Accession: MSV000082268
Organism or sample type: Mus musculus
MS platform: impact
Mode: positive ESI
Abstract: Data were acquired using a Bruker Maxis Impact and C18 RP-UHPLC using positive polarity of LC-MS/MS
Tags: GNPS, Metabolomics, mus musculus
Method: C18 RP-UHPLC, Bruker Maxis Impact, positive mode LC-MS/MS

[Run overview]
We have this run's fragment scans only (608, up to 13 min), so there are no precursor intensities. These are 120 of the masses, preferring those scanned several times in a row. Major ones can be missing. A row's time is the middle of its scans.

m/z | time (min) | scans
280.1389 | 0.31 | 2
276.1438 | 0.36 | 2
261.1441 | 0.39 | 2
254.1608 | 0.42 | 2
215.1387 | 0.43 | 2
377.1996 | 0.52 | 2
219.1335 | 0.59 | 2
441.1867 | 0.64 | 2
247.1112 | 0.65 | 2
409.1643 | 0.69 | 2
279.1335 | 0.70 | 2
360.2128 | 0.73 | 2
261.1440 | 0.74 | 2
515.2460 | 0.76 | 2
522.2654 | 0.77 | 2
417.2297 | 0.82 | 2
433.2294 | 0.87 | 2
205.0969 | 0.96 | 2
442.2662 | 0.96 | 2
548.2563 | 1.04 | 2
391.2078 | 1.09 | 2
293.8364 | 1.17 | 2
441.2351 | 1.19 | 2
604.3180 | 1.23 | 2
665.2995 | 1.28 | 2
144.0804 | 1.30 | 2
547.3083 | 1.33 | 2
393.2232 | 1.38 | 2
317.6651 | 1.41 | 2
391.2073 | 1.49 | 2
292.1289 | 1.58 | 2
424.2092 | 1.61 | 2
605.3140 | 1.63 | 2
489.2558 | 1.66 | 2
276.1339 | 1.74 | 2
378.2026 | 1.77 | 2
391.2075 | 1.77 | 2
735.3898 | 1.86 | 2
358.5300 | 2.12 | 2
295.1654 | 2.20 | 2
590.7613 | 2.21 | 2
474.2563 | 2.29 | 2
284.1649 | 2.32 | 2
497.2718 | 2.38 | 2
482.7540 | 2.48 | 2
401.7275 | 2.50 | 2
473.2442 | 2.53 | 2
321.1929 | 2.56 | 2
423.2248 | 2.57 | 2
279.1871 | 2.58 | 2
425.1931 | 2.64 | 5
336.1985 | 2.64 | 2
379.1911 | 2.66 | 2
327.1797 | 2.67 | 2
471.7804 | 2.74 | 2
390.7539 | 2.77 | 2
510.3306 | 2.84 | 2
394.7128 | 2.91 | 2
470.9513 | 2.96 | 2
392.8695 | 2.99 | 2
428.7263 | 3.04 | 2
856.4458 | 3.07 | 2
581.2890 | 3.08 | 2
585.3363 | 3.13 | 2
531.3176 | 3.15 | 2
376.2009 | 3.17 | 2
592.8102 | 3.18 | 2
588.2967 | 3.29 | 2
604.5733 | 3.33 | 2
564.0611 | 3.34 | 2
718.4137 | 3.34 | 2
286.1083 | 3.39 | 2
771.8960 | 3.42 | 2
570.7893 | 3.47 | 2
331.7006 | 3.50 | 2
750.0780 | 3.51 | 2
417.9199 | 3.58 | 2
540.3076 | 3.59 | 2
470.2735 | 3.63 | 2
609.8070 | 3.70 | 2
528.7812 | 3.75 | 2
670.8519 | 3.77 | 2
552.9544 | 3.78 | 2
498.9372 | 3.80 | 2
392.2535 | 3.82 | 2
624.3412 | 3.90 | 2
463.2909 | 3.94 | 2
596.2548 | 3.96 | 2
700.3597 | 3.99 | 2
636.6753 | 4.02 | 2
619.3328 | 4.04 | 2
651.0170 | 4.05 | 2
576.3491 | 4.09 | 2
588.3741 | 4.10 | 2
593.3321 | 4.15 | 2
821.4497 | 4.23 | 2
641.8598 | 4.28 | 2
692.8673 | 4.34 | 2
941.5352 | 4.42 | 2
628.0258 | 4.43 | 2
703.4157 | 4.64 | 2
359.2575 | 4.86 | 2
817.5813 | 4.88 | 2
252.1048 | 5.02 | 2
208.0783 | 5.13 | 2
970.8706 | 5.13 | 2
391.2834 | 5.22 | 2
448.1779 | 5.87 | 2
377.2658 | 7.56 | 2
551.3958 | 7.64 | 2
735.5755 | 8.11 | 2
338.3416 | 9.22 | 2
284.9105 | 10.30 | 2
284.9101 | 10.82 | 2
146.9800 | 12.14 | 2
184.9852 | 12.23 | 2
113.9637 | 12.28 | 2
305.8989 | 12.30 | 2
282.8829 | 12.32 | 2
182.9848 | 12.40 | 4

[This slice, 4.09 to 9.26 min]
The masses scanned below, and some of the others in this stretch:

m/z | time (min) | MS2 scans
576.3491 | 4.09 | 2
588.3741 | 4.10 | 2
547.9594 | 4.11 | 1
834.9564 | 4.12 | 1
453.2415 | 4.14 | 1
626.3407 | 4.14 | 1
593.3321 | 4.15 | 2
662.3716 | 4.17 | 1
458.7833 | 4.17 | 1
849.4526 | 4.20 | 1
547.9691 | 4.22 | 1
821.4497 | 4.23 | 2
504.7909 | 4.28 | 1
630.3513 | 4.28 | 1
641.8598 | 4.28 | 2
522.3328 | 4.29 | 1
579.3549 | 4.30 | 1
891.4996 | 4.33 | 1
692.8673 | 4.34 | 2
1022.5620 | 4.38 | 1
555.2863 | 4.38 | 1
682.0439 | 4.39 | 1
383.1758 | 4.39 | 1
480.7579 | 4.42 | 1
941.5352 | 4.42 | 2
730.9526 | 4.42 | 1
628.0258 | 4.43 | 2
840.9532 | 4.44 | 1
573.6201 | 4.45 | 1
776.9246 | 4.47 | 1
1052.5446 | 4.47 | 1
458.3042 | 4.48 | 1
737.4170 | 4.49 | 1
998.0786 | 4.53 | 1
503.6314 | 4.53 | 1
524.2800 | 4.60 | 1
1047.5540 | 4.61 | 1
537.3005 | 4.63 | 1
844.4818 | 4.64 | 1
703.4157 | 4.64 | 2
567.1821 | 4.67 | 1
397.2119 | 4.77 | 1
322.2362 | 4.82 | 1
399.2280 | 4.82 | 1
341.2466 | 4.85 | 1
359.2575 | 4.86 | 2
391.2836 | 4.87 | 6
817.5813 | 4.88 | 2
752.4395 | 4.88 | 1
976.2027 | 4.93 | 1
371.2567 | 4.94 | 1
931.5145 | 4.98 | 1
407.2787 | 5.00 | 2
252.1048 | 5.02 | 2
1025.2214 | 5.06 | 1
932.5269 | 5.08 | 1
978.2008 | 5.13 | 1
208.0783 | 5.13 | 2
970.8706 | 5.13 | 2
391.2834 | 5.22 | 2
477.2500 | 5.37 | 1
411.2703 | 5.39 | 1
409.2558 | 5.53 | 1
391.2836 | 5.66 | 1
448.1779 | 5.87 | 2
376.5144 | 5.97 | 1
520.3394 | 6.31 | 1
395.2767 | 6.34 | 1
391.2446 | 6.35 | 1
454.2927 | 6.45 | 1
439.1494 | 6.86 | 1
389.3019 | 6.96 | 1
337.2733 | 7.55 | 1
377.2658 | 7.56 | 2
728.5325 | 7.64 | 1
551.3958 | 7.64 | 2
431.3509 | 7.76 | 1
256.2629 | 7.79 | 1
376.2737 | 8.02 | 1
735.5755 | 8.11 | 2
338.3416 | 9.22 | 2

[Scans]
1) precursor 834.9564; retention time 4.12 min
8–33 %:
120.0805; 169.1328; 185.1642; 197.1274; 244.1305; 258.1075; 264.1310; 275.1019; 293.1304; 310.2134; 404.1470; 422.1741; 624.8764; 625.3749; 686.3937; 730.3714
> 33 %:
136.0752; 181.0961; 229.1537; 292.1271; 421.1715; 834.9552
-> By mass alone: 120.0805 C8H10N+. Often a marker: 120.0805 (phenylalanine immonium); isomers are possible. Formula: undetermined. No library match.

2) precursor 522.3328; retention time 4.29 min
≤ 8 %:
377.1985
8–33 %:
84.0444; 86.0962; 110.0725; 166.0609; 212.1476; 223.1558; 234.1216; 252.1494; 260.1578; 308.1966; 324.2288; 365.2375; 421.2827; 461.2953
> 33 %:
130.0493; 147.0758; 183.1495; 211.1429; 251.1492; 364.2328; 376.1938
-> By mass alone: 147.0758 C5H11N2O3+, 130.0493 C5H8NO3+, 86.0962 C5H12N+, 84.0444 C4H6NO+. Often a marker: 86.0962 (leucine or isoleucine immonium); isomers are possible. Formula: undetermined. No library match.

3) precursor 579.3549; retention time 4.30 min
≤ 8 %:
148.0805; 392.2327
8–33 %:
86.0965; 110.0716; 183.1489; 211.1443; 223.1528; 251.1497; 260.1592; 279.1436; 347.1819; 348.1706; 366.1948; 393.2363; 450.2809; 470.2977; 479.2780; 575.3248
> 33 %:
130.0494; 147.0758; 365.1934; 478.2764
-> By mass alone: 147.0758 C5H11N2O3+, 130.0494 C5H8NO3+, 86.0965 C5H12N+. Formula: undetermined. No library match.

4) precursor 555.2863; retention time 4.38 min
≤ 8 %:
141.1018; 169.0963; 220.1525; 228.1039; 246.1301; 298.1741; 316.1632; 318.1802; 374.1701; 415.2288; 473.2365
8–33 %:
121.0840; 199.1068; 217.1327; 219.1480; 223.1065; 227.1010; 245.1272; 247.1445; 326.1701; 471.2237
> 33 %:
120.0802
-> By mass alone: 120.0802 C8H10N+. Often a marker: 120.0802 (phenylalanine immonium); isomers are possible. Ranked ion formulas (unconfirmed): C22H43N4O12+ 0.11. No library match.

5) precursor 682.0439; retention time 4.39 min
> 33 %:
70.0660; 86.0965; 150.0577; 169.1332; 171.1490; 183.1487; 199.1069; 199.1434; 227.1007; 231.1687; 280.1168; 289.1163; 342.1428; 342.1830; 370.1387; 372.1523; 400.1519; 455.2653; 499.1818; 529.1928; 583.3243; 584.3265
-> By mass alone: 171.1490 C9H19N2O+, 86.0965 C5H12N+. Often a marker: 86.0965 (leucine or isoleucine immonium); isomers are possible. Formula: undetermined. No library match.

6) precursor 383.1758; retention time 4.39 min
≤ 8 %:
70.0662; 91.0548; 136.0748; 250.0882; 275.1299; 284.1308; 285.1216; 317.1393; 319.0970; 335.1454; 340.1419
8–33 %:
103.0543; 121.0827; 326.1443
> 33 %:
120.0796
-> By mass alone: 103.0543 C8H7+, 91.0548 C7H7+. Formula: undetermined. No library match.

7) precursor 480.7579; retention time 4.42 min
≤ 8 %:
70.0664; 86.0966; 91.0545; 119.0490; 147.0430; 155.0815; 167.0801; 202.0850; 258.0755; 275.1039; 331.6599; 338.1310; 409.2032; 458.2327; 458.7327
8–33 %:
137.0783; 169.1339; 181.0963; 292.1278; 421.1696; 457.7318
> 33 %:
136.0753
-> By mass alone: 169.1339 C9H17N2O+, 91.0545 C7H7+, 86.0966 C5H12N+. Formula: undetermined. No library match.

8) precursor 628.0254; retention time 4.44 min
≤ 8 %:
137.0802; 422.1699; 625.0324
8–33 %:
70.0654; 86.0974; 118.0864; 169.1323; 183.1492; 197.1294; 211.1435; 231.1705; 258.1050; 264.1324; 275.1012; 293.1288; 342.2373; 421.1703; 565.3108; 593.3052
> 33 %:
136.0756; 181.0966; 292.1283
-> By mass alone: 136.0756 C8H10NO+, 118.0864 C5H12NO2+, 70.0654 C4H8N+. Often a marker: 136.0756 (tyrosine immonium), 70.0654 (proline immonium); isomers are possible. Formula: undetermined. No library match.

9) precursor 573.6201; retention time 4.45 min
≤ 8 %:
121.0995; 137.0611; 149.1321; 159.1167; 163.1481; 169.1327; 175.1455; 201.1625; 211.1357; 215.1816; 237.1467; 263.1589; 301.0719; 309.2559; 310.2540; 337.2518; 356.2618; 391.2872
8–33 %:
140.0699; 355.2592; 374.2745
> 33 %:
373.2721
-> By mass alone: 163.1481 C12H19+, 159.1167 C12H15+, 149.1321 C11H17+. Formula: undetermined. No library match.

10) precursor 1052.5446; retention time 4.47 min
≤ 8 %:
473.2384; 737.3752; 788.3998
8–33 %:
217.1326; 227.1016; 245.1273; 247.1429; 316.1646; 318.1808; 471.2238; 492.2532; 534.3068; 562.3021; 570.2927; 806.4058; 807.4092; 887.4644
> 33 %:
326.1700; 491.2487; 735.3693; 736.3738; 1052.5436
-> [M+H]+ of C55H73N9O12; a weak lead is CC(NC(=O)C(NC(=O)C(N)Cc1ccccc1)C(C)C)C(=O)N1CCCC1C(=O)NC(Cc1ccccc1)C(=O)N1CCCC1C(=O)NC(CCC(=O)O)C(=O)NC(C(=O)NC(Cc1ccccc1)C(=O)O)C(C)C or something close to it. Estimated probability 0.67.
Peak assignments:
  217.1326: C13H17N2O+
  227.1016: C10H15N2O4+
  245.1273: C14H17N2O2+
  247.1429: C14H19N2O2+
  316.1646: C17H22N3O3+
  318.1808: C17H24N3O3+
  1052.5436: precursor

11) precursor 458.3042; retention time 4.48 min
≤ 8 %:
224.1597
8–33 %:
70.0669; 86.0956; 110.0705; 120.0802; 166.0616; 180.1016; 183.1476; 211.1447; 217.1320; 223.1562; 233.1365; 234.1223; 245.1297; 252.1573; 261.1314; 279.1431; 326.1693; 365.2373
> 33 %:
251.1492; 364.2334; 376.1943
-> By mass alone: 120.0802 C8H10N+, 110.0705 C5H8N3+, 86.0956 C5H12N+. Often a marker: 120.0802 (phenylalanine immonium), 110.0705 (histidine immonium); isomers are possible. Formula: undetermined. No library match.

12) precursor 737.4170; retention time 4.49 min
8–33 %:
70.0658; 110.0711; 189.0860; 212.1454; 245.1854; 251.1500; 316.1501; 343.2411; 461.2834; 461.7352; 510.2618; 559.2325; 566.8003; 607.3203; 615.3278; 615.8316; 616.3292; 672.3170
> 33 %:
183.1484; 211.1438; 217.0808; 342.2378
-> Formula: undetermined. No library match.

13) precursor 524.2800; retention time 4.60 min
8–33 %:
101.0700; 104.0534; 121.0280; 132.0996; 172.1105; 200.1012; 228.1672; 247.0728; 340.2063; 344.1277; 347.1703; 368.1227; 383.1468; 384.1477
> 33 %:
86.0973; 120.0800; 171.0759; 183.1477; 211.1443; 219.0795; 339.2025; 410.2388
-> By mass alone: 171.0759 C7H11N2O3+, 120.0800 C8H10N+, 101.0700 C4H9N2O+. Often a marker: 120.0800 (phenylalanine immonium); isomers are possible. Formula: undetermined. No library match.

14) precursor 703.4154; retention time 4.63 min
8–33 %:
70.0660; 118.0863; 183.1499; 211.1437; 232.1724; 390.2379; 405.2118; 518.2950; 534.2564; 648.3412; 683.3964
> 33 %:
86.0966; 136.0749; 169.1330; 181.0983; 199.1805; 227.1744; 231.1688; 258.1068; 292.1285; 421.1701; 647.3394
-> By mass alone: 118.0863 C5H12NO2+, 86.0966 C5H12N+. Often a marker: 86.0966 (leucine or isoleucine immonium); isomers are possible. Formula: undetermined. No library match.

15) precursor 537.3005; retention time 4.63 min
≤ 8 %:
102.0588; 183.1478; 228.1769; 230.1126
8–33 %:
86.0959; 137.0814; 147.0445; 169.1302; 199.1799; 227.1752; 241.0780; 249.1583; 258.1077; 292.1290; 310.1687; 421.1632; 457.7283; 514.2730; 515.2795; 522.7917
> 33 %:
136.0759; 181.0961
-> By mass alone: 136.0759 C8H10NO+, 86.0959 C5H12N+. Often a marker: 136.0759 (tyrosine immonium), 86.0959 (leucine or isoleucine immonium); isomers are possible. Formula: undetermined. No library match.

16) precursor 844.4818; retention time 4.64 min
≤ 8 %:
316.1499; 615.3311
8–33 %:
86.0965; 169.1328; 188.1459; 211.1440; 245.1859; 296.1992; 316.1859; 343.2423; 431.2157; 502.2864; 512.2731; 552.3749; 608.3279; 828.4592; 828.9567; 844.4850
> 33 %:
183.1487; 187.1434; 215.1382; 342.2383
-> By mass alone: 86.0965 C5H12N+. Formula: undetermined. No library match.

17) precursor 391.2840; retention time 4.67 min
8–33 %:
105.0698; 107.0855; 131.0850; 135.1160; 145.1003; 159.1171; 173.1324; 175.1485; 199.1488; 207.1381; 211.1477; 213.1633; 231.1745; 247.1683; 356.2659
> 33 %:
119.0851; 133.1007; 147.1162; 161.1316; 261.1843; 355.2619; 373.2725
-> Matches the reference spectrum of cholic acid. Formula C24H40O5, ion [M+H-H2O]+, structure CC(CCC(=O)O)C1CCC2C3C(O)CC4CC(O)CCC4(C)C3CC(O)C12C.
Peak assignments:
  105.0698: C8H9+
  107.0855: C8H11+
  119.0851: C9H11+
  131.0850: C10H11+
  133.1007: C10H13+
  135.1160: C10H15+
  145.1003: C11H13+
  147.1162: C11H15+
  159.1171: C12H15+
  161.1316: C12H17+
  173.1324: C13H17+
  175.1485: C13H19+
  207.1381: C13H19O2+
  211.1477: C16H19+
  213.1633: C16H21+
  231.1745: C16H23O+
  247.1683: C16H23O2+
  261.1843: C17H25O2+
  355.2619: C24H35O2+ (loss of 2 H2O)
  373.2725: C24H37O3+ (loss of H2O)

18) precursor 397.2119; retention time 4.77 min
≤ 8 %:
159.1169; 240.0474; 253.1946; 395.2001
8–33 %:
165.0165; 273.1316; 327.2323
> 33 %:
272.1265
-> Best ion formula, uncertain: C23H29N2O4+. A better scan would help confirm this. Estimated probability 0.90.
Peak assignments:
  159.1169: C12H15+
  253.1946: C19H25+
  272.1265: C16H18NO3+

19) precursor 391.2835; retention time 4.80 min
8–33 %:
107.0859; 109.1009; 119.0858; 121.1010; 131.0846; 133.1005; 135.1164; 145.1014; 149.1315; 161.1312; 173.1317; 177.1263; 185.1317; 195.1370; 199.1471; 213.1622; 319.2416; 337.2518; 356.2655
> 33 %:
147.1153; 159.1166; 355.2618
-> Likely formula C24H38O4 ([M+H]+, ion C24H39O4+). Estimated probability 0.81.
Chance of each structure:
  CC(CCC(=O)O)C1CCC2C3CC(=O)C4CC(O)CCC4(C)C3CCC12C as [M+H]+: 16%
  3beta,7beta-Dihydroxychol-5-en-24-oic Acid, CC(CCC(=O)O)C1CCC2C3C(O)C=C4CC(O)CCC4(C)C3CCC12C as [M+H]+: 6%
  Muricholic acid, CC(CCC(=O)O)C1CCC2C3C(O)C(O)C4CC(O)CCC4(C)C3CCC12C as [M+H-H2O]+: 4%
  12alpha-hydroxy-3-oxo-5beta-cholan-24-oate, CC(CCC(=O)O)C1CCC2C3CCC4CC(=O)CCC4(C)C3CC(O)C12C as [M+H]+: 4%
  none of these: 70%
Peak assignments:
  107.0859: C8H11+
  109.1009: C8H13+
  119.0858: C9H11+
  121.1010: C9H13+
  131.0846: C10H11+
  133.1005: C10H13+
  135.1164: C10H15+
  145.1014: C11H13+
  149.1315: C11H17+
  159.1166: C12H15+
  161.1312: C12H17+
  173.1317: C13H17+
  177.1263: C12H17O+
  185.1317: C14H17+
  195.1370: C12H19O2+
  199.1471: C15H19+
  213.1622: C16H21+
  319.2416: C24H31+
  337.2518: C24H33O+ (loss of 3 H2O)
  355.2618: C24H35O2+ (loss of 2 H2O)

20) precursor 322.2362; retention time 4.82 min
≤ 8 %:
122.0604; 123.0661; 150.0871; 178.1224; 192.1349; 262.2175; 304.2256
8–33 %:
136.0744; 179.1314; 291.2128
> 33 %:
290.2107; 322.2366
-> Likely formula C19H31NO3 ([M+H]+, ion C19H32NO3+). A better scan would help confirm this. Estimated probability 0.89.
Chance of each structure for C19H31NO3 [M+H]+:
  Penicolinate D, COC(=O)c1ccc(CCCCCCCCCCC(C)O)cn1: 9%
  CCCCCCCCC1CCC(O)c2[nH]c(C)c(OC)c(=O)c21: 3%
  none of these: 88%
Peak assignments:
  122.0604: C7H8NO+
  136.0744: C8H10NO+
  178.1224: C11H16NO+
  290.2107: C18H28NO2+ (loss of CH4O)
  304.2256: C19H30NO2+ (loss of H2O)
  322.2366: precursor

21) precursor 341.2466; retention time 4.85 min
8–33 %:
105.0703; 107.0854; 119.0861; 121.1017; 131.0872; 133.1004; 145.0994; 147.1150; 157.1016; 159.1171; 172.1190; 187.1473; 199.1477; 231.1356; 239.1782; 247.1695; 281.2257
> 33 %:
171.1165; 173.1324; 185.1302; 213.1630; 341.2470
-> Likely formula C23H36O4 ([M+H-2H2O]+, ion C23H33O2+). Estimated probability 0.83.
Chance of each structure for C23H36O4 [M+H-2H2O]+:
  CC(CC(=O)O)C1CCC2C3C=CC4CC(O)CCC4(C)C3CC(O)C12C: 8%
  CC(CC(=O)O)C1C=CC2C3C(O)CC4CC(O)CCC4(C)C3CCC12C (in silico): 3%
  none of these: 89%
Peak assignments:
  105.0703: C8H9+
  107.0854: C8H11+
  119.0861: C9H11+
  121.1017: C9H13+
  133.1004: C10H13+
  157.1016: C12H13+
  159.1171: C12H15+
  171.1165: C13H15+
  173.1324: C13H17+
  187.1473: C14H19+
  199.1477: C15H19+
  213.1630: C16H21+
  239.1782: C18H23+
  247.1695: C16H23O2+ (loss of C7H10)
  281.2257: C21H29+ (loss of C2H4O2)
  341.2470: precursor

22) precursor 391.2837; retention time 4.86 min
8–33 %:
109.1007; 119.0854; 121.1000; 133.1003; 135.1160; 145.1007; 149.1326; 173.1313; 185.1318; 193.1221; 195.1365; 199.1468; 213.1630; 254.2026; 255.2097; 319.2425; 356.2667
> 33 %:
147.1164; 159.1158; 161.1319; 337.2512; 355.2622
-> Likely formula C24H38O4 ([M+H]+, ion C24H39O4+). Estimated probability 0.81.
Chance of each structure:
  CC(CCC(=O)O)C1CCC2C3CC(=O)C4CC(O)CCC4(C)C3CCC12C as [M+H]+: 16%
  3beta,7beta-Dihydroxychol-5-en-24-oic Acid, CC(CCC(=O)O)C1CCC2C3C(O)C=C4CC(O)CCC4(C)C3CCC12C as [M+H]+: 6%
  Muricholic acid, CC(CCC(=O)O)C1CCC2C3C(O)C(O)C4CC(O)CCC4(C)C3CCC12C as [M+H-H2O]+: 4%
  12alpha-hydroxy-3-oxo-5beta-cholan-24-oate, CC(CCC(=O)O)C1CCC2C3CCC4CC(=O)CCC4(C)C3CC(O)C12C as [M+H]+: 4%
  none of these: 70%
Peak assignments:
  109.1007: C8H13+
  119.0854: C9H11+
  121.1000: C9H13+
  133.1003: C10H13+
  135.1160: C10H15+
  145.1007: C11H13+
  147.1164: C11H15+
  149.1326: C11H17+
  159.1158: C12H15+
  161.1319: C12H17+
  173.1313: C13H17+
  185.1318: C14H17+
  193.1221: C12H17O2+
  195.1365: C12H19O2+
  199.1468: C15H19+
  213.1630: C16H21+
  254.2026: C19H26+•
  255.2097: C19H27+
  319.2425: C24H31+
  337.2512: C24H33O+ (loss of 3 H2O)
  355.2622: C24H35O2+ (loss of 2 H2O)

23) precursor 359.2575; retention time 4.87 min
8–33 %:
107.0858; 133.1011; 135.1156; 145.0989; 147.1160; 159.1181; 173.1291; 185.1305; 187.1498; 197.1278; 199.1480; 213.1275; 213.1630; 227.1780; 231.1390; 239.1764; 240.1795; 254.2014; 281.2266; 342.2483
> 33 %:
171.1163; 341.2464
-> Comes out with scan 21, and together they fit one molecule, C23H36O4, as [M+H-2H2O]+ there and [M+H-H2O]+ here. Without that clue: [M+H-2H2O]+ of C23H38O5; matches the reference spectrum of CC12CCC(O)CC1CC(O)C1C2CC(O)C2(C)C(C(C)CC(=O)O)CCC12.
Peak assignments:
  107.0858: C8H11+
  133.1011: C10H13+
  135.1156: C10H15+
  147.1160: C11H15+
  171.1163: C13H15+
  199.1480: C15H19+
  213.1275: C15H17O+
  213.1630: C16H21+
  227.1780: C17H23+
  254.2014: C19H26+•
  281.2266: C21H29+ (loss of C2H6O3)
  341.2464: C23H33O2+ (loss of H2O)

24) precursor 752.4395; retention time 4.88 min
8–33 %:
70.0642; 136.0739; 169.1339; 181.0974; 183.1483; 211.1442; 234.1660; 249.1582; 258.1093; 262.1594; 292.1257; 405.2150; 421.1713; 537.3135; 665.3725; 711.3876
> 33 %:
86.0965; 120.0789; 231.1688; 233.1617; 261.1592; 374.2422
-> By mass alone: 169.1339 C9H17N2O+, 86.0965 C5H12N+, 70.0642 C4H8N+. Often a marker: 86.0965 (leucine or isoleucine immonium); isomers are possible. Formula: undetermined. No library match.

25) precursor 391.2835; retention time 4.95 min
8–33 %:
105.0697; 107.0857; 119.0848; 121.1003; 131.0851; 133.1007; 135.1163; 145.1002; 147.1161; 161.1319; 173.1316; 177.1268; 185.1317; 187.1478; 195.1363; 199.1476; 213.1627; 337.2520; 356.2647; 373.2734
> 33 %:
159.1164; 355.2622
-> The ion is C24H39O4+. Estimated probability 1.00.
Peak assignments:
  105.0697: C8H9+
  107.0857: C8H11+
  119.0848: C9H11+
  121.1003: C9H13+
  131.0851: C10H11+
  133.1007: C10H13+
  135.1163: C10H15+
  145.1002: C11H13+
  147.1161: C11H15+
  159.1164: C12H15+
  161.1319: C12H17+
  173.1316: C13H17+
  177.1268: C12H17O+
  185.1317: C14H17+
  187.1478: C14H19+
  199.1476: C15H19+
  213.1627: C16H21+
  337.2520: C24H33O+ (loss of 3 H2O)
  355.2622: C24H35O2+ (loss of 2 H2O)
  373.2734: C24H37O3+ (loss of H2O)

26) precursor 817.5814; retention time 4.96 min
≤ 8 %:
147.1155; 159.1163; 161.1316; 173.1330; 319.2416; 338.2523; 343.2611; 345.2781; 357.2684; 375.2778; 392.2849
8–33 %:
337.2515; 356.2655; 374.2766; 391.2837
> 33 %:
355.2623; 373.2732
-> This mass peaks at the same time as that of scan 17, and together they fit one molecule, C24H40O5, as [M+H-H2O]+ there and [2M+H]+ here. That would make the ion C48H81O10+.
Peak assignments:
  159.1163: C12H15+
  337.2515: C24H33O+
  355.2623: C24H35O2+
  373.2732: C24H37O3+
  391.2837: C24H39O4+

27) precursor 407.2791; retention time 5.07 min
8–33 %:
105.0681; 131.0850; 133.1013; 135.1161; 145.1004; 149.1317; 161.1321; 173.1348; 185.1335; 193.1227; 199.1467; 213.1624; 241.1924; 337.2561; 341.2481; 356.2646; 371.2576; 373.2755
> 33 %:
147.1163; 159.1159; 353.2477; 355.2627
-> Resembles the [M+H-H2O]+ spectrum of Muricholic acid (CC(CCC(=O)O)C1CCC2C3C(O)C(O)C4CC(O)CCC4(C)C3CCC12C, m/z 391.2843); the precursor differs by +O. Ion formula C24H39O5+. Suggests an extra oxygen (hydroxylated or oxidized form). The scaffold is a hypothesis.
Peak assignments:
  131.0850: C10H11+
  133.1013: C10H13+
  135.1161: C10H15+
  145.1004: C11H13+
  147.1163: C11H15+
  149.1317: C11H17+
  159.1159: C12H15+
  161.1321: C12H17+
  193.1227: C12H17O2+
  199.1467: C15H19+
  213.1624: C16H21+
  353.2477: C24H33O2+ (loss of 3 H2O)
  371.2576: C24H35O3+ (loss of 2 H2O)

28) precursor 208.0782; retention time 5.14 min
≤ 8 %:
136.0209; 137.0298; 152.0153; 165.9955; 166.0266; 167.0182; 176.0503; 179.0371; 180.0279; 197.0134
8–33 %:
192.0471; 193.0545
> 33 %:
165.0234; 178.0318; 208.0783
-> Likely formula C11H13NOS ([M+H]+, ion C11H14NOS+). Estimated probability 0.96.
Peak assignments:
  152.0153: C7H6NOS+ (loss of C4H8)
  165.0234: C8H7NOS+•
  178.0318: C9H8NOS+ (loss of C2H6)
  192.0471: C10H10NOS+ (loss of CH4)
  193.0545: C10H11NOS+•
  208.0783: precursor

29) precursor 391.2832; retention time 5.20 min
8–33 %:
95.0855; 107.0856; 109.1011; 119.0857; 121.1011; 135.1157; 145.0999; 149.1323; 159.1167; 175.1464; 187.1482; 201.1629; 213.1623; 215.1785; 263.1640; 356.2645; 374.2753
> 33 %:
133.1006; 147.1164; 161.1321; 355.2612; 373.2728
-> The ion is C24H39O4+. Estimated probability 1.00. Class: Steroids and steroid derivatives.
Peak assignments:
  95.0855: C7H11+
  107.0856: C8H11+
  109.1011: C8H13+
  119.0857: C9H11+
  121.1011: C9H13+
  133.1006: C10H13+
  135.1157: C10H15+
  145.0999: C11H13+
  147.1164: C11H15+
  149.1323: C11H17+
  159.1167: C12H15+
  161.1321: C12H17+
  187.1482: C14H19+
  201.1629: C15H21+
  213.1623: C16H21+
  215.1785: C16H23+
  263.1640: C16H23O3+
  355.2612: C24H35O2+ (loss of 2 H2O)
  373.2728: C24H37O3+ (loss of H2O)

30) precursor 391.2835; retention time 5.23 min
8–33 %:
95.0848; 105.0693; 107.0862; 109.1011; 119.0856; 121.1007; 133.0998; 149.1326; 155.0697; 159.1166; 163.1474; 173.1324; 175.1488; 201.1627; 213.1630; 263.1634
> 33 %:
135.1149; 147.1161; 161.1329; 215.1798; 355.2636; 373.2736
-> [M+H-H2O]+ of C24H40O5; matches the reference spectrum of CC(CC(O)C(=O)O)C1CCC2C3CCC4CC(O)CCC4(C)C3CC(O)C12C. The isomer CC(CC(O)C(=O)O)C1CCC2C3C(O)CC4CC(O)CCC4(C)C3CCC12C fits about as well.
Peak assignments:
  95.0848: C7H11+
  105.0693: C8H9+
  107.0862: C8H11+
  109.1011: C8H13+
  119.0856: C9H11+
  121.1007: C9H13+
  147.1161: C11H15+
  149.1326: C11H17+
  155.0697: C8H11O3+
  159.1166: C12H15+
  161.1329: C12H17+
  163.1474: C12H19+
  173.1324: C13H17+
  201.1627: C15H21+
  213.1630: C16H21+
  215.1798: C16H23+
  263.1634: C16H23O3+
  373.2736: C24H37O3+ (loss of H2O)

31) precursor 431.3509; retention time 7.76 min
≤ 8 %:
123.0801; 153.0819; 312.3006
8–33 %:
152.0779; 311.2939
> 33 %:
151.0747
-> The ion is C28H47O3+. Estimated probability 0.92.
Chance of each structure for C28H46O3 [M+H]+:
  Cc1c(O)cc2c(c1C)OC(C)(CCCC(C)CCCC(C)CCCC(C)C)CC2=O: 7%
  CC(=CCC1=C(O)C(C)=C(C)C(=O)C1=O)CCCC(C)CCCC(C)CCCC(C)C: 5%
  Cc1c(O)cc2c(c1C)OC(C)(CCCC(C)CCCC(C)CCC1OC1(C)C)CC2 (in silico): 3%
  Cc1c(O)cc2c(c1C)OC(C)(CCCC(C)CCCC(C)CCCC(C)C=O)CC2 (in silico): 3%
  none of these: 82%
Peak assignments:
  151.0747: C9H11O2+
  311.2939: C20H39O2+

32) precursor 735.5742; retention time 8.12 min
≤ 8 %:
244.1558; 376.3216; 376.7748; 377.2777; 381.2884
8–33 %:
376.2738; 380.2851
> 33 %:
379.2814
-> The ion is C42H80NaO8+. Estimated probability 0.95.
Peak assignments:
  379.2814: C21H40NaO4+

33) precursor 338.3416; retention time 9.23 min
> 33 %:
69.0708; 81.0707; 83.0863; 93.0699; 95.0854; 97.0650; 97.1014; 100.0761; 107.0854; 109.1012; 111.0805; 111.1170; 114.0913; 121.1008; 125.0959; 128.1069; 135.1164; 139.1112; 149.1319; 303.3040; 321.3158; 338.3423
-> The ion is C22H44NO+. Estimated probability 1.00.
Peak assignments:
  81.0707: C6H9+
  83.0863: C6H11+
  93.0699: C7H9+
  95.0854: C7H11+
  97.0650: C6H9O+
  97.1014: C7H13+
  100.0761: C5H10NO+
  107.0854: C8H11+
  109.1012: C8H13+
  111.0805: C7H11O+
  111.1170: C8H15+
  114.0913: C6H12NO+
  121.1008: C9H13+
  125.0959: C8H13O+
  128.1069: C7H14NO+
  135.1164: C10H15+
  139.1112: C9H15O+
  149.1319: C11H17+
  303.3040: C22H39+ (loss of H2O + NH3)
  321.3158: C22H41O+ (loss of NH3)
  338.3423: precursor

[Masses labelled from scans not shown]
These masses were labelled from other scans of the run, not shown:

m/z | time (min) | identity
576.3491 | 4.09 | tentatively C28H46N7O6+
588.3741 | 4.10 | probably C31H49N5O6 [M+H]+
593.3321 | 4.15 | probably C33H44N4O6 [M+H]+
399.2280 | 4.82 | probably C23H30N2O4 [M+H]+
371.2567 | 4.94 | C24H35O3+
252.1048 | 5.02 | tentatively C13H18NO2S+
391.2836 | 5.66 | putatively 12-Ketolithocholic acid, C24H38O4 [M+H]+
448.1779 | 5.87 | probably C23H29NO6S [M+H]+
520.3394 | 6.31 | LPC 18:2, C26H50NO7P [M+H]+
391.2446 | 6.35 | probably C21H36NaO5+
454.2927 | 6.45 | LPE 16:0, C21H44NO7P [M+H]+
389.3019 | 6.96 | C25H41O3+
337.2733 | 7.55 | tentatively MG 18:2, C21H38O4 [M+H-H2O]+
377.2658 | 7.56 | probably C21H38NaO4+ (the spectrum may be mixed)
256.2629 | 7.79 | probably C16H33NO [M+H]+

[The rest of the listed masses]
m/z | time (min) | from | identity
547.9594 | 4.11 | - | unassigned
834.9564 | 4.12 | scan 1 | unassigned
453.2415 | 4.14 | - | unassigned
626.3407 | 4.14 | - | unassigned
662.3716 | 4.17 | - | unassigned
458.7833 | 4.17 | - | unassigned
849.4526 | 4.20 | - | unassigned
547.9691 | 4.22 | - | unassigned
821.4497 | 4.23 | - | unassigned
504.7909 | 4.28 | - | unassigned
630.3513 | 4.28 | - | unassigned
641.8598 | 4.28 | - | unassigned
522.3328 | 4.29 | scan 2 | unassigned
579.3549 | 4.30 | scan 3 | unassigned
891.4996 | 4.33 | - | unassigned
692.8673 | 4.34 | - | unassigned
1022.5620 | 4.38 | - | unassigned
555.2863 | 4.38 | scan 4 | unassigned
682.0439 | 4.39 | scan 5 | unassigned
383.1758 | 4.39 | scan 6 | unassigned
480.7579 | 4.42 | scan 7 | unassigned
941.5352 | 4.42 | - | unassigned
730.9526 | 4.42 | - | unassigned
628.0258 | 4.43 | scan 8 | unassigned
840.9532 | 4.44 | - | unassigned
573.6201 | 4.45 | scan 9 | unassigned
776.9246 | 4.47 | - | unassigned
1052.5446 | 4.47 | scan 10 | tentatively CC(NC(=O)C(NC(=O)C(N)Cc1ccccc1)C(C)C)C(=O)N1CCCC1C(=O)NC(Cc1ccccc1)C(=O)N1CCCC1C(=O)NC(CCC(=O)O)C(=O)NC(C(=O)NC(Cc1ccccc1)C(=O)O)C(C)C or an isomer, C55H73N9O12 [M+H]+
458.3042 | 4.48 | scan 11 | unassigned
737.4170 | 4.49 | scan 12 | unassigned
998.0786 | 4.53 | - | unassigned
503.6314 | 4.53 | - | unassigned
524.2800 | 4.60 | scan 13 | unassigned
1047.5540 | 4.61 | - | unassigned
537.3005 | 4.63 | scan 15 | unassigned
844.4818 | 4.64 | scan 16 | unassigned
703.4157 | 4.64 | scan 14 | unassigned
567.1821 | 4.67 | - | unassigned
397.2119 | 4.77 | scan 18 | tentatively C23H29N2O4+
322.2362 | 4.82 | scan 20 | probably C19H31NO3 [M+H]+
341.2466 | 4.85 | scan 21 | probably C23H36O4 [M+H-2H2O]+
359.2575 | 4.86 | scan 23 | putatively CC(CC(=O)O)C1CCC2C3C(O)CC4CC(O)CCC4(C)C3CC(O)C12C, C23H38O5 [M+H-2H2O]+
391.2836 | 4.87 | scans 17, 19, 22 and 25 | putatively cholic acid, C24H40O5 [M+H-H2O]+
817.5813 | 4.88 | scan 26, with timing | probably [2M+H]+ of the molecule that gives 391.2836 (putatively cholic acid)
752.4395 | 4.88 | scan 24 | unassigned
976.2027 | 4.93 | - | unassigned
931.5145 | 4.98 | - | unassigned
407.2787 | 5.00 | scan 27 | C24H39O5+
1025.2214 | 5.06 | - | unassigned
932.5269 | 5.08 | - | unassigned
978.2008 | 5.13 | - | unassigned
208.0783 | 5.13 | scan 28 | probably C11H13NOS [M+H]+
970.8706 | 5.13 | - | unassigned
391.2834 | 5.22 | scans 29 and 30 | putatively CC(CC(O)C(=O)O)C1CCC2C3CCC4CC(O)CCC4(C)C3CC(O)C12C or an isomer, C24H40O5 [M+H-H2O]+
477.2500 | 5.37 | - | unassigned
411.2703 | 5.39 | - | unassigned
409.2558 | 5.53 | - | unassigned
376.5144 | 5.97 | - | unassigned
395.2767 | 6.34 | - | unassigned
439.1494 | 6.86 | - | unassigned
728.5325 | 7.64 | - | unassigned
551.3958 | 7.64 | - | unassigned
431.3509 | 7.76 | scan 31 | C28H47O3+
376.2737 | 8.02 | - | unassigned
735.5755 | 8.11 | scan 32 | C42H80NaO8+
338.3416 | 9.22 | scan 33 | C22H44NO+

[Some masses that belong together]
- At 4.87 min, 2 masses probably come from one molecule, putatively cholic acid (C24H40O5): 391.2836 [M+H-H2O]+ and 817.5813 [2M+H]+.